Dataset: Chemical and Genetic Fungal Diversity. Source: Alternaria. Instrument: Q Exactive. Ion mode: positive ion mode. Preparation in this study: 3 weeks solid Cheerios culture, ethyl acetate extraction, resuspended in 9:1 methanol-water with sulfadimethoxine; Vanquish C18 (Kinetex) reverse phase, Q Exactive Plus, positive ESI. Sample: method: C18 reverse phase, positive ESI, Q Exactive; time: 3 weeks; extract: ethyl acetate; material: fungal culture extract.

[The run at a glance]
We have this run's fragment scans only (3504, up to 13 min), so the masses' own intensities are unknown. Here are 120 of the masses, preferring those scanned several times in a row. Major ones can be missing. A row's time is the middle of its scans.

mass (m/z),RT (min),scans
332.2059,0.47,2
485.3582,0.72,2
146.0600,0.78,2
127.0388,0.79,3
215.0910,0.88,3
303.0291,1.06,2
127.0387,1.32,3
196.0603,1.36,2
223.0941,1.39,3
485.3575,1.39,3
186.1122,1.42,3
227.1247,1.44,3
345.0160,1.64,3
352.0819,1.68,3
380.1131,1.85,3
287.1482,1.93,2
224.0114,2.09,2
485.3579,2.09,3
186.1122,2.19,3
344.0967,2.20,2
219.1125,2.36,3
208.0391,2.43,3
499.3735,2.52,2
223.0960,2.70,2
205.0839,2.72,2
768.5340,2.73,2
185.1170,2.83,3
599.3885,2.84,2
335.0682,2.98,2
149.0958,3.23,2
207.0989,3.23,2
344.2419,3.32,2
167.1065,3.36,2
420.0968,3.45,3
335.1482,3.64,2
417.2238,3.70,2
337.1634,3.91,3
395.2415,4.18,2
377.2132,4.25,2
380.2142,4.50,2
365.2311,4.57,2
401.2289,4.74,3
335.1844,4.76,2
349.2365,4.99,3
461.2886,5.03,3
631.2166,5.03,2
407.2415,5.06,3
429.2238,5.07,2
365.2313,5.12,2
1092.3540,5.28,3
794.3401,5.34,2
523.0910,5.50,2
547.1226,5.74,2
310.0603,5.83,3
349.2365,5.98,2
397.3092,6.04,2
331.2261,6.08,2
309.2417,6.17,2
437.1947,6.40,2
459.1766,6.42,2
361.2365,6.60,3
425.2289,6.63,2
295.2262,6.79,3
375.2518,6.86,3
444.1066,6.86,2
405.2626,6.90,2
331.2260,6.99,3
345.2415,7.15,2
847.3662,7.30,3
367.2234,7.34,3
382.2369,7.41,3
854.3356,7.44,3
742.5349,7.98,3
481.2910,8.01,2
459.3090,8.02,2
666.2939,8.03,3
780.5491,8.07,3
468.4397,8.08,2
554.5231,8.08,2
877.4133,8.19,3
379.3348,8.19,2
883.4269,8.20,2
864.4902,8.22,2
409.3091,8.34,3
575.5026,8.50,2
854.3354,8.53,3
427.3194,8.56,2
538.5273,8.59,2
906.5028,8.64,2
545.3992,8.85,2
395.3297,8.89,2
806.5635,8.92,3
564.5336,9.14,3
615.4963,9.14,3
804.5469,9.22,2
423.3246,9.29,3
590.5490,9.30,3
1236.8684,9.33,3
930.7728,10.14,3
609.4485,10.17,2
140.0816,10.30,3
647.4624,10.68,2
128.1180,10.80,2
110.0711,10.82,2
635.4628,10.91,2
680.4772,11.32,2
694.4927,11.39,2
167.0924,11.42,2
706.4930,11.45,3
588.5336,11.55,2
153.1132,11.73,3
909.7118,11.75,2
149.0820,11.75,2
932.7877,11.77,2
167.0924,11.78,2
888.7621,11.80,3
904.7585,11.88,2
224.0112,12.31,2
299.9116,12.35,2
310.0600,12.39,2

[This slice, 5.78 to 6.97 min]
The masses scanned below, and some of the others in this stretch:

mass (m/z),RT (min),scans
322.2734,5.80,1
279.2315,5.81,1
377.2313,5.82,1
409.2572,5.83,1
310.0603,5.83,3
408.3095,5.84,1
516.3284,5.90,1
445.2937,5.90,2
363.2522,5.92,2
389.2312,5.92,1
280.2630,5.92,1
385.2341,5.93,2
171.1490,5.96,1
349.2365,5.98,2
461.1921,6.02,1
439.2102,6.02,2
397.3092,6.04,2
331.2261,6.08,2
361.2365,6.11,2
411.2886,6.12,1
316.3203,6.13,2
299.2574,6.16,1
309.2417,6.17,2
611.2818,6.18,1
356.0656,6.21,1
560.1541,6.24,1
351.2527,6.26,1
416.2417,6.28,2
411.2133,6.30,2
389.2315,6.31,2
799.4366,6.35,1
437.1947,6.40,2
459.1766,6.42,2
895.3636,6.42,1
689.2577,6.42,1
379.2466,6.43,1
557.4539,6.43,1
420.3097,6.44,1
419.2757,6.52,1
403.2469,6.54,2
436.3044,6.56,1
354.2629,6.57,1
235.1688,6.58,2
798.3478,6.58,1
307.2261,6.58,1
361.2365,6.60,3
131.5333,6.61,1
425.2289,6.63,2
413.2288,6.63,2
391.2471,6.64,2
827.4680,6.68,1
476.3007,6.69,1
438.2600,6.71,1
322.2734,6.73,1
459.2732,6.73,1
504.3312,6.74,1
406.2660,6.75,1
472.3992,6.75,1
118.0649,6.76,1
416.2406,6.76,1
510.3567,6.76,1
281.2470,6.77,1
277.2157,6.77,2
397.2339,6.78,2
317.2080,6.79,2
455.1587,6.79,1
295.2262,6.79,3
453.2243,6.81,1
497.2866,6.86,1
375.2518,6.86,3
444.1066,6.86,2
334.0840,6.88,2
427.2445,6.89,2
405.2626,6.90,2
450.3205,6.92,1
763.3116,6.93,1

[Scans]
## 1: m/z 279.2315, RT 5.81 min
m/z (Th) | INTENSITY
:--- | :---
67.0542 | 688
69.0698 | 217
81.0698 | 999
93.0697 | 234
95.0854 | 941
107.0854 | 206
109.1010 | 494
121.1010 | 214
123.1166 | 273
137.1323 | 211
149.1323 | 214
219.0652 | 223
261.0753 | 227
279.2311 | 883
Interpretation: Composition C18H31O2+; not identified further.
Peak formulas, by exact mass: 279.2311 C18H31O2+ precursor; 149.1323 C11H17+ (C7H14O2 lost); 137.1323 C10H17+ (C8H14O2 lost); 123.1166 C9H15+ (C9H16O2 lost); 121.1010 C9H13+ (C9H18O2 lost); 109.1010 C8H13+ (C10H18O2 lost); 107.0854 C8H11+ (C10H20O2 lost); 95.0854 C7H11+ (C11H20O2 lost); 93.0697 C7H9+ (C11H22O2 lost); 81.0698 C6H9+ (C12H22O2 lost); 69.0698 C5H9+; 67.0542 C5H7+

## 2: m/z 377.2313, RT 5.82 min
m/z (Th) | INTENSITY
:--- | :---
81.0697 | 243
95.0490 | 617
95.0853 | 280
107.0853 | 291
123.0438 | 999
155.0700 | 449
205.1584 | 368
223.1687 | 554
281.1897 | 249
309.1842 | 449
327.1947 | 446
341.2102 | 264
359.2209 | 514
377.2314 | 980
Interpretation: Composition C22H33O5+; not identified further. Likely class: Prenol lipids.
Peak formulas, by exact mass: 377.2314 C22H33O5+ precursor; 359.2209 C22H31O4+ (H2O lost); 341.2102 C22H29O3+ (2 H2O lost); 327.1947 C21H27O3+; 309.1842 C21H25O2+; 281.1897 C20H25O+; 223.1687 C14H23O2+ (C8H10O3 lost); 205.1584 C14H21O+ (C8H12O4 lost); 155.0700 C8H11O3+; 123.0438 C7H7O2+; 107.0853 C8H11+; 95.0853 C7H11+; 95.0490 C6H7O+; 81.0697 C6H9+

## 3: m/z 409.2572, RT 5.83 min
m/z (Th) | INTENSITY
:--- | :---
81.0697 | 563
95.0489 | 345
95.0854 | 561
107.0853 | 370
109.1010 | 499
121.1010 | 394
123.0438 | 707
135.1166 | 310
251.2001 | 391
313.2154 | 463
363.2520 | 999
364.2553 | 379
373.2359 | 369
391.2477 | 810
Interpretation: Composition C23H37O6+; not identified further.
Peak formulas, by exact mass: 391.2477 C23H35O5+ (H2O lost); 373.2359 C23H33O4+ (2 H2O lost); 363.2520 C22H35O4+ (CH2O2 lost); 313.2154 C21H29O2+; 251.2001 C16H27O2+ (C7H10O4 lost); 135.1166 C10H15+; 123.0438 C7H7O2+; 121.1010 C9H13+; 109.1010 C8H13+; 107.0853 C8H11+; 95.0854 C7H11+; 95.0489 C6H7O+; 81.0697 C6H9+

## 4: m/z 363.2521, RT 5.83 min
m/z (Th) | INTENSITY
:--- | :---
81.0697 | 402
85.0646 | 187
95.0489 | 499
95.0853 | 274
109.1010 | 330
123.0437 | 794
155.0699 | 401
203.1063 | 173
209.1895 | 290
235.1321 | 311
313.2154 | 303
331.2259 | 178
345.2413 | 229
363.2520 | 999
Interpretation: Composition C22H35O4+; not identified further. Likely class: Prenol lipids.
Peak formulas, by exact mass: 363.2520 C22H35O4+ precursor; 345.2413 C22H33O3+ (H2O lost); 331.2259 C21H31O3+ (CH4O lost); 313.2154 C21H29O2+; 235.1321 C14H19O3+ (C8H16O lost); 209.1895 C14H25O+ (C8H10O3 lost); 203.1063 C13H15O2+ (C9H20O2 lost); 155.0699 C8H11O3+; 123.0437 C7H7O2+; 109.1010 C8H13+; 95.0853 C7H11+; 95.0489 C6H7O+; 85.0646 C5H9O+; 81.0697 C6H9+

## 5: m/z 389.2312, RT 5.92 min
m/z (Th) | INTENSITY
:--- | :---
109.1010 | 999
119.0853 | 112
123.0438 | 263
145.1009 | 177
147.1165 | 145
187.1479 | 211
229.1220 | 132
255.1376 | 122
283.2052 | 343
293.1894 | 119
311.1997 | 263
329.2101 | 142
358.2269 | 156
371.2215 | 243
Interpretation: Composition C23H33O5+; not identified further. Likely class: Prenol lipids.
Peak formulas, by exact mass: 371.2215 C23H31O4+ (H2O lost); 329.2101 C21H29O3+ (C2H4O2 lost); 311.1997 C21H27O2+ (C2H6O3 lost); 293.1894 C21H25O+; 283.2052 C20H27O+ (C3H6O4 lost); 255.1376 C17H19O2+ (C6H14O3 lost); 229.1220 C15H17O2+ (C8H16O3 lost); 187.1479 C14H19+; 147.1165 C11H15+; 145.1009 C11H13+; 123.0438 C7H7O2+; 119.0853 C9H11+; 109.1010 C8H13+

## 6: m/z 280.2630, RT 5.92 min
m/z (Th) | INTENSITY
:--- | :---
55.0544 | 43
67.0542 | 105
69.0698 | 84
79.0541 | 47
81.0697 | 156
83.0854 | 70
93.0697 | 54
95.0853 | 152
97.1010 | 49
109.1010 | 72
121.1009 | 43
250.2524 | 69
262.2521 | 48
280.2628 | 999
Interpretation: Composition C18H34NO+; not identified further.
Peak formulas, by exact mass: 280.2628 C18H34NO+ precursor; 262.2521 C18H32N+ (H2O lost); 250.2524 C17H32N+ (CH2O lost); 121.1009 C9H13+ (C9H21NO lost); 109.1010 C8H13+ (C10H21NO lost); 97.1010 C7H13+ (C11H21NO lost); 95.0853 C7H11+ (C11H23NO lost); 93.0697 C7H9+ (C11H25NO lost); 83.0854 C6H11+ (C12H23NO lost); 81.0697 C6H9+ (C12H25NO lost); 79.0541 C6H7+; 69.0698 C5H9+; 67.0542 C5H7+; 55.0544 C4H7+

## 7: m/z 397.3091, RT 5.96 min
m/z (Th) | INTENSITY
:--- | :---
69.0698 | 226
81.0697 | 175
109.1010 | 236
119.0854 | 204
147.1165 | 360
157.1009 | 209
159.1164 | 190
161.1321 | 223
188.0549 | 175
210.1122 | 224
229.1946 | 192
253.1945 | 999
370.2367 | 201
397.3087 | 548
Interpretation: Composition C27H41O2+; not identified further.
Peak formulas, by exact mass: 397.3087 C27H41O2+ precursor; 253.1945 C19H25+ (C8H16O2 lost); 229.1946 C17H25+ (C10H16O2 lost); 161.1321 C12H17+; 159.1164 C12H15+; 157.1009 C12H13+; 147.1165 C11H15+; 119.0854 C9H11+; 109.1010 C8H13+; 81.0697 C6H9+; 69.0698 C5H9+

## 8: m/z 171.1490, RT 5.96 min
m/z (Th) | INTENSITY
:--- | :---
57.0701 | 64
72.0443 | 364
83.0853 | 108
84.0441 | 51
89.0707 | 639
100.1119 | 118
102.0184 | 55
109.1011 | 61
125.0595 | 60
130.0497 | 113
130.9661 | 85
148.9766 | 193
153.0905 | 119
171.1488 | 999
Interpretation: C9H19N2O+; most likely C9H18N2O as [M+H]+. No structure assigned.
Peak formulas, by exact mass: 171.1488 C9H19N2O+ precursor; 109.1011 C8H13+ (CH6N2O lost); 100.1119 C6H14N+ (C3H5NO lost); 89.0707 C3H9N2O+ (C6H10 lost); 84.0441 C4H6NO+ (C5H13N lost); 83.0853 C6H11+ (C3H8N2O lost); 72.0443 C3H6NO+ (C6H13N lost); 57.0701 C4H9+ (C5H10N2O lost)

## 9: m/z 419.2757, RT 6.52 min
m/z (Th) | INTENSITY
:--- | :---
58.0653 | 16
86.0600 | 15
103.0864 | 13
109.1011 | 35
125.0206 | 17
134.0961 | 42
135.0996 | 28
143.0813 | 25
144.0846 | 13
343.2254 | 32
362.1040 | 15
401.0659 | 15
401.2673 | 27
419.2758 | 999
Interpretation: Composition C23H40NaO5+; not identified further. This ion alone may not settle the call.

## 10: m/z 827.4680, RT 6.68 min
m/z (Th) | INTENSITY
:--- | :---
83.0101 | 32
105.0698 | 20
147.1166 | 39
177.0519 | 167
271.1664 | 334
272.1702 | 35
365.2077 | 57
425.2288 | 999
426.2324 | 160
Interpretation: Composition C48H68NaO10+; not identified further.
Peak formulas, by exact mass: 425.2288 C24H34NaO5+; 365.2077 C22H30NaO3+; 271.1664 C16H24NaO2+; 177.0519 C8H10NaO3+

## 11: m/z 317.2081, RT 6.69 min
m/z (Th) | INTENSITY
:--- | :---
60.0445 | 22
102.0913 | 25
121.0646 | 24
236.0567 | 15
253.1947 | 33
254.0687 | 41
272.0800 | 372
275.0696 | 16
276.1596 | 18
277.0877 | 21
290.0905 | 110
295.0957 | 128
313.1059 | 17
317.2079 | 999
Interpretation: Ion formula probably C18H30NaO3+. This scan alone may not settle the call.

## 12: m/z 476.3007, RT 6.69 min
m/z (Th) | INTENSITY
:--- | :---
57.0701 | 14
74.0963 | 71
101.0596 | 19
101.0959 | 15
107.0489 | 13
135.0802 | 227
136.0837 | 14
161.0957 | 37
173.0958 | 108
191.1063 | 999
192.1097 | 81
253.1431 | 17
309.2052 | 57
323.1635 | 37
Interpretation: Likely CCCCOCCOCC(O)COc1ccc(C(C)(C)c2ccc(OCC3CO3)cc2)cc1 (C27H38O6, [M+NH4]+). Likely class: Benzene and substituted derivatives.
Peak formulas, by exact mass: 309.2052 C18H29O4+ from *C(C)(C)c1ccc(OCC(O)COCCOCCCC)cc1; 191.1063 C12H15O2+ from *C(C)(C)c1ccc(OCC2CO2)cc1; 173.0958 C12H13O+; 135.0802 C9H11O+
Ranked candidates for C27H38O6 [M+NH4]+: CCCCOCCOCC(O)COc1ccc(C(C)(C)c2ccc(OCC3CO3)cc2)cc1 0.78; not listed 0.22

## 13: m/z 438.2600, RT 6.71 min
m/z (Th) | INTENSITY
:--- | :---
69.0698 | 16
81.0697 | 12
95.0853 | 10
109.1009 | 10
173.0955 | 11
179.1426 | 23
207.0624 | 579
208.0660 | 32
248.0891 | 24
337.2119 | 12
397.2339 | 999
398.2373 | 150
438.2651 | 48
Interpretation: C25H37NNaO4+; most likely C25H37NO4 as [M+Na]+. No structure assigned. This ion alone may not settle the call.
Peak formulas, by exact mass: 438.2651 C25H37NNaO4+ precursor; 397.2339 C23H34NaO4+ (C2H3N lost); 207.0624 C9H12NaO4+

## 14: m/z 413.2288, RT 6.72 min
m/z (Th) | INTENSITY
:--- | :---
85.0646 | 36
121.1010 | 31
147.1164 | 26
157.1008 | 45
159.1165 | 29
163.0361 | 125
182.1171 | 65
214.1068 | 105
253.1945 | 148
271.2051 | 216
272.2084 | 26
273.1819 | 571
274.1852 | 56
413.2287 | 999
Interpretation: C23H34NaO5+; most likely C23H34O5 as [M+Na]+. No structure assigned.
Peak formulas, by exact mass: 413.2287 C23H34NaO5+ precursor; 273.1819 C16H26NaO2+ (C7H8O3 lost); 271.2051 C19H27O+ (C4H7NaO4 lost); 253.1945 C19H25+ (C4H9NaO5 lost); 163.0361 C7H8NaO3+; 159.1165 C12H15+; 157.1008 C12H13+; 147.1164 C11H15+; 121.1010 C9H13+; 85.0646 C5H9O+

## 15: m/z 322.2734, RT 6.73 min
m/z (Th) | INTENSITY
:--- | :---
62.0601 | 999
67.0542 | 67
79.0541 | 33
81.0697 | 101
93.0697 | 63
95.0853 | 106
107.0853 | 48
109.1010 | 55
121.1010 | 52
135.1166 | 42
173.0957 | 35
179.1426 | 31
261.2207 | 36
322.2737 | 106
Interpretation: A weak lead: NAE 18:3, C20H35NO2, [M+H]+.
Peak formulas, by exact mass: 322.2737 C20H36NO2+ precursor; 135.1166 C10H15+ (C10H21NO2 lost); 121.1010 C9H13+; 109.1010 C8H13+; 107.0853 C8H11+; 95.0853 C7H11+; 93.0697 C7H9+; 81.0697 C6H9+; 67.0542 C5H7+; 62.0601 C2H8NO+

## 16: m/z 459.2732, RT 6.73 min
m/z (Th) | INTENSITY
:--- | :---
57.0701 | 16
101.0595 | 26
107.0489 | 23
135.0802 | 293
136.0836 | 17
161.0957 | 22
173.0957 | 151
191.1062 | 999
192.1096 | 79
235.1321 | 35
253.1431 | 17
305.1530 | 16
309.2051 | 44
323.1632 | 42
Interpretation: Elutes with scan 12, and the two masses fit one molecule, C27H38O6, as [M+NH4]+ there and [M+H]+ here. Likely CCCCOCCOCC(O)COc1ccc(C(C)(C)c2ccc(OCC3CO3)cc2)cc1 (C27H38O6, [M+H]+).
Peak formulas, by exact mass: 309.2051 C18H29O4+ from *C(C)(C)c1ccc(OCC(O)COCCOCCCC)cc1; 191.1062 C12H15O2+ from *C(C)(C)c1ccc(OCC2CO2)cc1; 173.0957 C12H13O+; 135.0802 C9H11O+
Ranked candidates for C27H38O6 [M+H]+: CCCCOCCOCC(O)COc1ccc(C(C)(C)c2ccc(OCC3CO3)cc2)cc1 0.71; not listed 0.29

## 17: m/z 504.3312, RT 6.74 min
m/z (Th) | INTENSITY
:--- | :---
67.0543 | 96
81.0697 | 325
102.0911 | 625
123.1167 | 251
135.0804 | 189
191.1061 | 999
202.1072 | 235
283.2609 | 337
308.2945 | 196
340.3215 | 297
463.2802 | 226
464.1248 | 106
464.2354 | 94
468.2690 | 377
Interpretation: Ion formula probably C29H46NO6+. This scan alone may not settle the call.
Peak formulas, by exact mass: 340.3215 C21H42NO2+ (C8H4O4 lost); 308.2945 C20H38NO+ (C9H8O5 lost); 202.1072 C9H16NO4+; 191.1061 C12H15O2+; 135.0804 C9H11O+; 123.1167 C9H15+; 102.0911 C5H12NO+; 81.0697 C6H9+; 67.0543 C5H7+

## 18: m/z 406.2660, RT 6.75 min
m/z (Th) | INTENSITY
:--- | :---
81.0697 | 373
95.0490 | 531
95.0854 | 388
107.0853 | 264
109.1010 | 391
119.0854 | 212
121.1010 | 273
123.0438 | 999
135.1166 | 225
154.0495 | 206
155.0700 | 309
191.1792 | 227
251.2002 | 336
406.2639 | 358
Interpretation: Ion formula probably C24H37O5+. What was isolated is the M+1 isotope of that ion.

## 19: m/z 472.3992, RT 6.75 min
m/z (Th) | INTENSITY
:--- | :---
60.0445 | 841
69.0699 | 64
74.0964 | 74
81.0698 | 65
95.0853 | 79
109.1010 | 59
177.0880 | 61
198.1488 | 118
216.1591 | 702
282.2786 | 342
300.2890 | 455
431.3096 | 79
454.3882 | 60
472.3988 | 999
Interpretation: A weak lead: Cer 27:1;O4, C27H53NO5, [M+H]+.
Peak formulas, by exact mass: 472.3988 C27H54NO5+ precursor; 454.3882 C27H52NO4+ (H2O lost); 300.2890 C18H38NO2+ (C9H16O3 lost); 282.2786 C18H36NO+ (C9H18O4 lost); 216.1591 C11H22NO3+; 198.1488 C11H20NO2+; 109.1010 C8H13+; 95.0853 C7H11+; 81.0698 C6H9+; 74.0964 C4H12N+; 69.0699 C5H9+; 60.0445 C2H6NO+

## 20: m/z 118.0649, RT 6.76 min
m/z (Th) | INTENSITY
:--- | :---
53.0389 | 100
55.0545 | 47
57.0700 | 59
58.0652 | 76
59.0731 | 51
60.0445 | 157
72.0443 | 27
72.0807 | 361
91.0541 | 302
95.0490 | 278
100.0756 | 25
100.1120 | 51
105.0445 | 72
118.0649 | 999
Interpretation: Ion formula probably C8H8N+.

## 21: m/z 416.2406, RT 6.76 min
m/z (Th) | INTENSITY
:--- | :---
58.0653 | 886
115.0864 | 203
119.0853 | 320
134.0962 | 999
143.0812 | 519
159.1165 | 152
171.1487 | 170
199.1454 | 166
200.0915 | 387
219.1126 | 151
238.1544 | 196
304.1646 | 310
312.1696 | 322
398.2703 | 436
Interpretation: Composition C24H34NO5+; not identified further. This scan alone may not settle the call.
Peak formulas, by exact mass: 200.0915 C9H14NO4+; 159.1165 C12H15+; 134.0962 C9H12N+; 119.0853 C9H11+; 58.0653 C3H8N+

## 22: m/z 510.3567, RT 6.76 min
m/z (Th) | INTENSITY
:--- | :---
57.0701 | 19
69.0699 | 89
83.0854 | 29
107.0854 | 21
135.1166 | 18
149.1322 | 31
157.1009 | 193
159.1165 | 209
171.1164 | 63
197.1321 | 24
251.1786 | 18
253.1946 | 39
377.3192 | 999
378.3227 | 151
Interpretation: Elutes with scan 19, and the two masses fit one molecule, C27H53NO5, as [M+H]+ there and [M+K]+ here. Going by this scan only: Ion formula probably C32H48NO4+.
Peak formulas, by exact mass: 377.3192 C28H41+ (C4H7NO4 lost); 171.1164 C13H15+; 159.1165 C12H15+; 157.1009 C12H13+; 69.0699 C5H9+

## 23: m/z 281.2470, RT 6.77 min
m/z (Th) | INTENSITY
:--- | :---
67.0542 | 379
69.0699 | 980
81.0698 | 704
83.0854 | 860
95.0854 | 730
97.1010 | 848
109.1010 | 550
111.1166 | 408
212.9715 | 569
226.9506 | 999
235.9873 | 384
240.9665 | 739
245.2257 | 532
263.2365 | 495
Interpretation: Composition C18H33O2+; not identified further.
Peak formulas, by exact mass: 263.2365 C18H31O+ (H2O lost); 245.2257 C18H29+ (2 H2O lost); 111.1166 C8H15+ (C10H18O2 lost); 109.1010 C8H13+ (C10H20O2 lost); 97.1010 C7H13+ (C11H20O2 lost); 95.0854 C7H11+ (C11H22O2 lost); 83.0854 C6H11+ (C12H22O2 lost); 81.0698 C6H9+; 69.0699 C5H9+; 67.0542 C5H7+

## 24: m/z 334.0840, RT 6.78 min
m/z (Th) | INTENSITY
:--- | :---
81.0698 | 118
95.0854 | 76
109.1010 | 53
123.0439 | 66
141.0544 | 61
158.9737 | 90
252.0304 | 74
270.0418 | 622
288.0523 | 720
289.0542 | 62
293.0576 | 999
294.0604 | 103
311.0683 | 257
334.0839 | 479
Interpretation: Fragments with one fitting formula: 141.0544 C7H9O3+, 123.0439 C7H7O2+, 109.1010 C8H13+, 95.0854 C7H11+, 81.0698 C6H9+. Formula: undetermined. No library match.

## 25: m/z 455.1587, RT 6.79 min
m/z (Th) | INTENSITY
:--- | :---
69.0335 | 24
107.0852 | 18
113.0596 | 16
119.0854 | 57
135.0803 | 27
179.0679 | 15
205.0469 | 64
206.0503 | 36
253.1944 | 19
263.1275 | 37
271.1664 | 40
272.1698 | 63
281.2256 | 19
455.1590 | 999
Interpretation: C24H29ClNaO5+; most likely C24H29ClO5 as [M+Na]+. No structure assigned. This scan alone may not settle the call.
Peak formulas, by exact mass: 455.1590 C24H29ClNaO5+ precursor; 281.2256 C21H29+ (C3ClNaO5 lost); 271.1664 C16H24NaO2+ (C8H5ClO3 lost); 263.1275 C15H19O4+ (C9H10ClNaO lost); 253.1944 C19H25+; 205.0469 C9H10NaO4+; 179.0679 C8H12NaO3+; 135.0803 C9H11O+; 119.0854 C9H11+; 113.0596 C6H9O2+; 107.0852 C8H11+; 69.0335 C4H5O+

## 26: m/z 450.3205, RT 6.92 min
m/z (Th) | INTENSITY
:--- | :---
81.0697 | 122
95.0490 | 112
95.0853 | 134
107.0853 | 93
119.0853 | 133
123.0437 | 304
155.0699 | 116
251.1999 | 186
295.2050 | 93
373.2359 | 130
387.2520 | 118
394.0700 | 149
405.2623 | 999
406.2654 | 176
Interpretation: C26H44NO5+; most likely C26H40O5 as [M+NH4]+. No structure assigned.
Peak formulas, by exact mass: 405.2623 C24H37O5+ (C2H7N lost); 387.2520 C24H35O4+; 373.2359 C23H33O4+; 251.1999 C16H27O2+ (C10H17NO3 lost); 155.0699 C8H11O3+; 123.0437 C7H7O2+; 119.0853 C9H11+; 107.0853 C8H11+; 95.0853 C7H11+; 95.0490 C6H7O+; 81.0697 C6H9+

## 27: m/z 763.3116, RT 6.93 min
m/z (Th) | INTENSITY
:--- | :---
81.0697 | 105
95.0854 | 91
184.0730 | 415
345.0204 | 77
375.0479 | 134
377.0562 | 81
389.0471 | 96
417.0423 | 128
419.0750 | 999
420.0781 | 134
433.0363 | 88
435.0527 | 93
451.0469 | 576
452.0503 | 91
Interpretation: Fragments with one fitting formula: 95.0854 C7H11+, 81.0697 C6H9+. Formula: undetermined. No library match.

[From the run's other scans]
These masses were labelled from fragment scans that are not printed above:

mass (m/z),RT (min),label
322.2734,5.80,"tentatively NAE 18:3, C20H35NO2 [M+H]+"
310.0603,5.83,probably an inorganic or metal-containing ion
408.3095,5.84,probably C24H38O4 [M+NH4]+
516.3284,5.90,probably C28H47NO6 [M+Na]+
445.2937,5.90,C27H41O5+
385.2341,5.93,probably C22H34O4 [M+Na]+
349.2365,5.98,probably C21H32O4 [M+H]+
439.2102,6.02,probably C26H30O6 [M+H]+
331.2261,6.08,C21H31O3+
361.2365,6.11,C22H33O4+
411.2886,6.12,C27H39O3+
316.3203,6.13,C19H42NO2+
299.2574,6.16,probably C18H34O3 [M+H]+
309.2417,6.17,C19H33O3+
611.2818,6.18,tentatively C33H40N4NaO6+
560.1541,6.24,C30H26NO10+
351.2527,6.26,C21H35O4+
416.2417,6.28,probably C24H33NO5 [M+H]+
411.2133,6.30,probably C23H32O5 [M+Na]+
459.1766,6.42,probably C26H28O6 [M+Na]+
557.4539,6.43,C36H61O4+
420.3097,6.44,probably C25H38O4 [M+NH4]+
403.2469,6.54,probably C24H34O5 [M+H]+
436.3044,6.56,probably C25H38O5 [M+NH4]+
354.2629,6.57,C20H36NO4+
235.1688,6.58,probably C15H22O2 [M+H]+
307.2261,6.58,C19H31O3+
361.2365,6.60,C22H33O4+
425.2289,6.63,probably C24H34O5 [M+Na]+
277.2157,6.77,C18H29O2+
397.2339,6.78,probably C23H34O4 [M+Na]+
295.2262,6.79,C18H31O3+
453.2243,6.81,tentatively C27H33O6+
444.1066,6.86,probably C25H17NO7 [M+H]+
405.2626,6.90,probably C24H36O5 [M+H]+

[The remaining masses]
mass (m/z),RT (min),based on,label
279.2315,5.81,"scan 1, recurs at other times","C18H31O2+ (perhaps background, or a peak's tail)"
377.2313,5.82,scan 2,C22H33O5+
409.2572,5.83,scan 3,C23H37O6+
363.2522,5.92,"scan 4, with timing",probably [M+H]+ of the molecule that gives 385.2341 (C22H34O4)
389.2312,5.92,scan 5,C23H33O5+
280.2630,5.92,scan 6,C18H34NO+
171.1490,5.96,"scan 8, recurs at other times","probably C9H18N2O [M+H]+ (perhaps background, or a peak's tail)"
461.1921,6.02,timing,probably [M+Na]+ of the molecule that gives 439.2102 (C26H30O6)
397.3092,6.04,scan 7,C27H41O2+
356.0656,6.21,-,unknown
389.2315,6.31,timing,probably [M+H]+ of the molecule that gives 411.2133 (C23H32O5)
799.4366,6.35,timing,probably [2M+Na]+ of the molecule that gives 411.2133 (C23H32O5)
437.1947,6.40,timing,probably [M+H]+ of the molecule that gives 459.1766 (C26H28O6)
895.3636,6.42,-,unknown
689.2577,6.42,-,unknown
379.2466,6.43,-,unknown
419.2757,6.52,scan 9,probably C23H40NaO5+
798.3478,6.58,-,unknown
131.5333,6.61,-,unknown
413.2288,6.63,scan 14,probably C23H34O5 [M+Na]+
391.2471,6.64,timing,probably [M+H]+ of the molecule that gives 413.2288 (C23H34O5)
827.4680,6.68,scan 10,C48H68NaO10+
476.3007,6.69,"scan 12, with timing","probably [M+NH4]+ of the molecule that gives 459.2732 (C27H38O6), usually a lab contaminant"
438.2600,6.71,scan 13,probably C25H37NO4 [M+Na]+
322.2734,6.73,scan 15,"tentatively NAE 18:3, C20H35NO2 [M+H]+"
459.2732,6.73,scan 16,"likely CCCCOCCOCC(O)COc1ccc(C(C)(C)c2ccc(OCC3CO3)cc2)cc1, C27H38O6 [M+H]+, usually a lab contaminant"
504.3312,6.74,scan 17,tentatively C29H46NO6+
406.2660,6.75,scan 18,perhaps an isotope peak of C24H37O5+
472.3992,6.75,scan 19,"tentatively Cer 27:1;O4, C27H53NO5 [M+H]+"
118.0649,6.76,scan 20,tentatively C8H8N+
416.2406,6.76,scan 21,probably C24H34NO5+
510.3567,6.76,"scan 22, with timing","tentatively C32H48NO4+, though it may just be [M+K]+ of the molecule that gives 472.3992 (tentatively Cer 27:1;O4)"
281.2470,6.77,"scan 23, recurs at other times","C18H33O2+ (perhaps background, or a peak's tail)"
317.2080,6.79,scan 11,tentatively C18H30NaO3+
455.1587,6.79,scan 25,probably C24H29ClO5 [M+Na]+
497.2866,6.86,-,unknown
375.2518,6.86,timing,probably [M+H]+ of the molecule that gives 397.2339 (C23H34O4)
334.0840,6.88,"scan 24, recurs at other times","unknown (perhaps background, or a peak's tail)"
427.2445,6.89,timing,probably [M+Na]+ of the molecule that gives 405.2626 (C24H36O5)
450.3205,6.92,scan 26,probably C26H40O5 [M+NH4]+
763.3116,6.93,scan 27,unknown

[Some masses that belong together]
- At 5.93 min, 2 masses probably come from one molecule, C22H34O4: 385.2341 [M+Na]+ and 363.2522 [M+H]+.
- At 6.02 min, 2 masses probably come from one molecule, C26H30O6: 439.2102 [M+H]+ and 461.1921 [M+Na]+.
- At 6.30 min, 3 masses probably come from one molecule, C23H32O5: 411.2133 [M+Na]+, 389.2315 [M+H]+ and 799.4366 [2M+Na]+.
- At 6.42 min, 2 masses probably come from one molecule, C26H28O6: 459.1766 [M+Na]+ and 437.1947 [M+H]+.
- At 6.63 min, 2 masses probably come from one molecule, C23H34O5: 413.2288 [M+Na]+ and 391.2471 [M+H]+.
- At 6.73 min, 2 masses probably come from one molecule, likely CCCCOCCOCC(O)COc1ccc(C(C)(C)c2ccc(OCC3CO3)cc2)cc1 (C27H38O6), usually a lab contaminant: 459.2732 [M+H]+ and 476.3007 [M+NH4]+.
- At 6.78 min, 2 masses probably come from one molecule, C23H34O4: 397.2339 [M+Na]+ and 375.2518 [M+H]+.
- At 6.90 min, 2 masses probably come from one molecule, C24H36O5: 405.2626 [M+H]+ and 427.2445 [M+Na]+.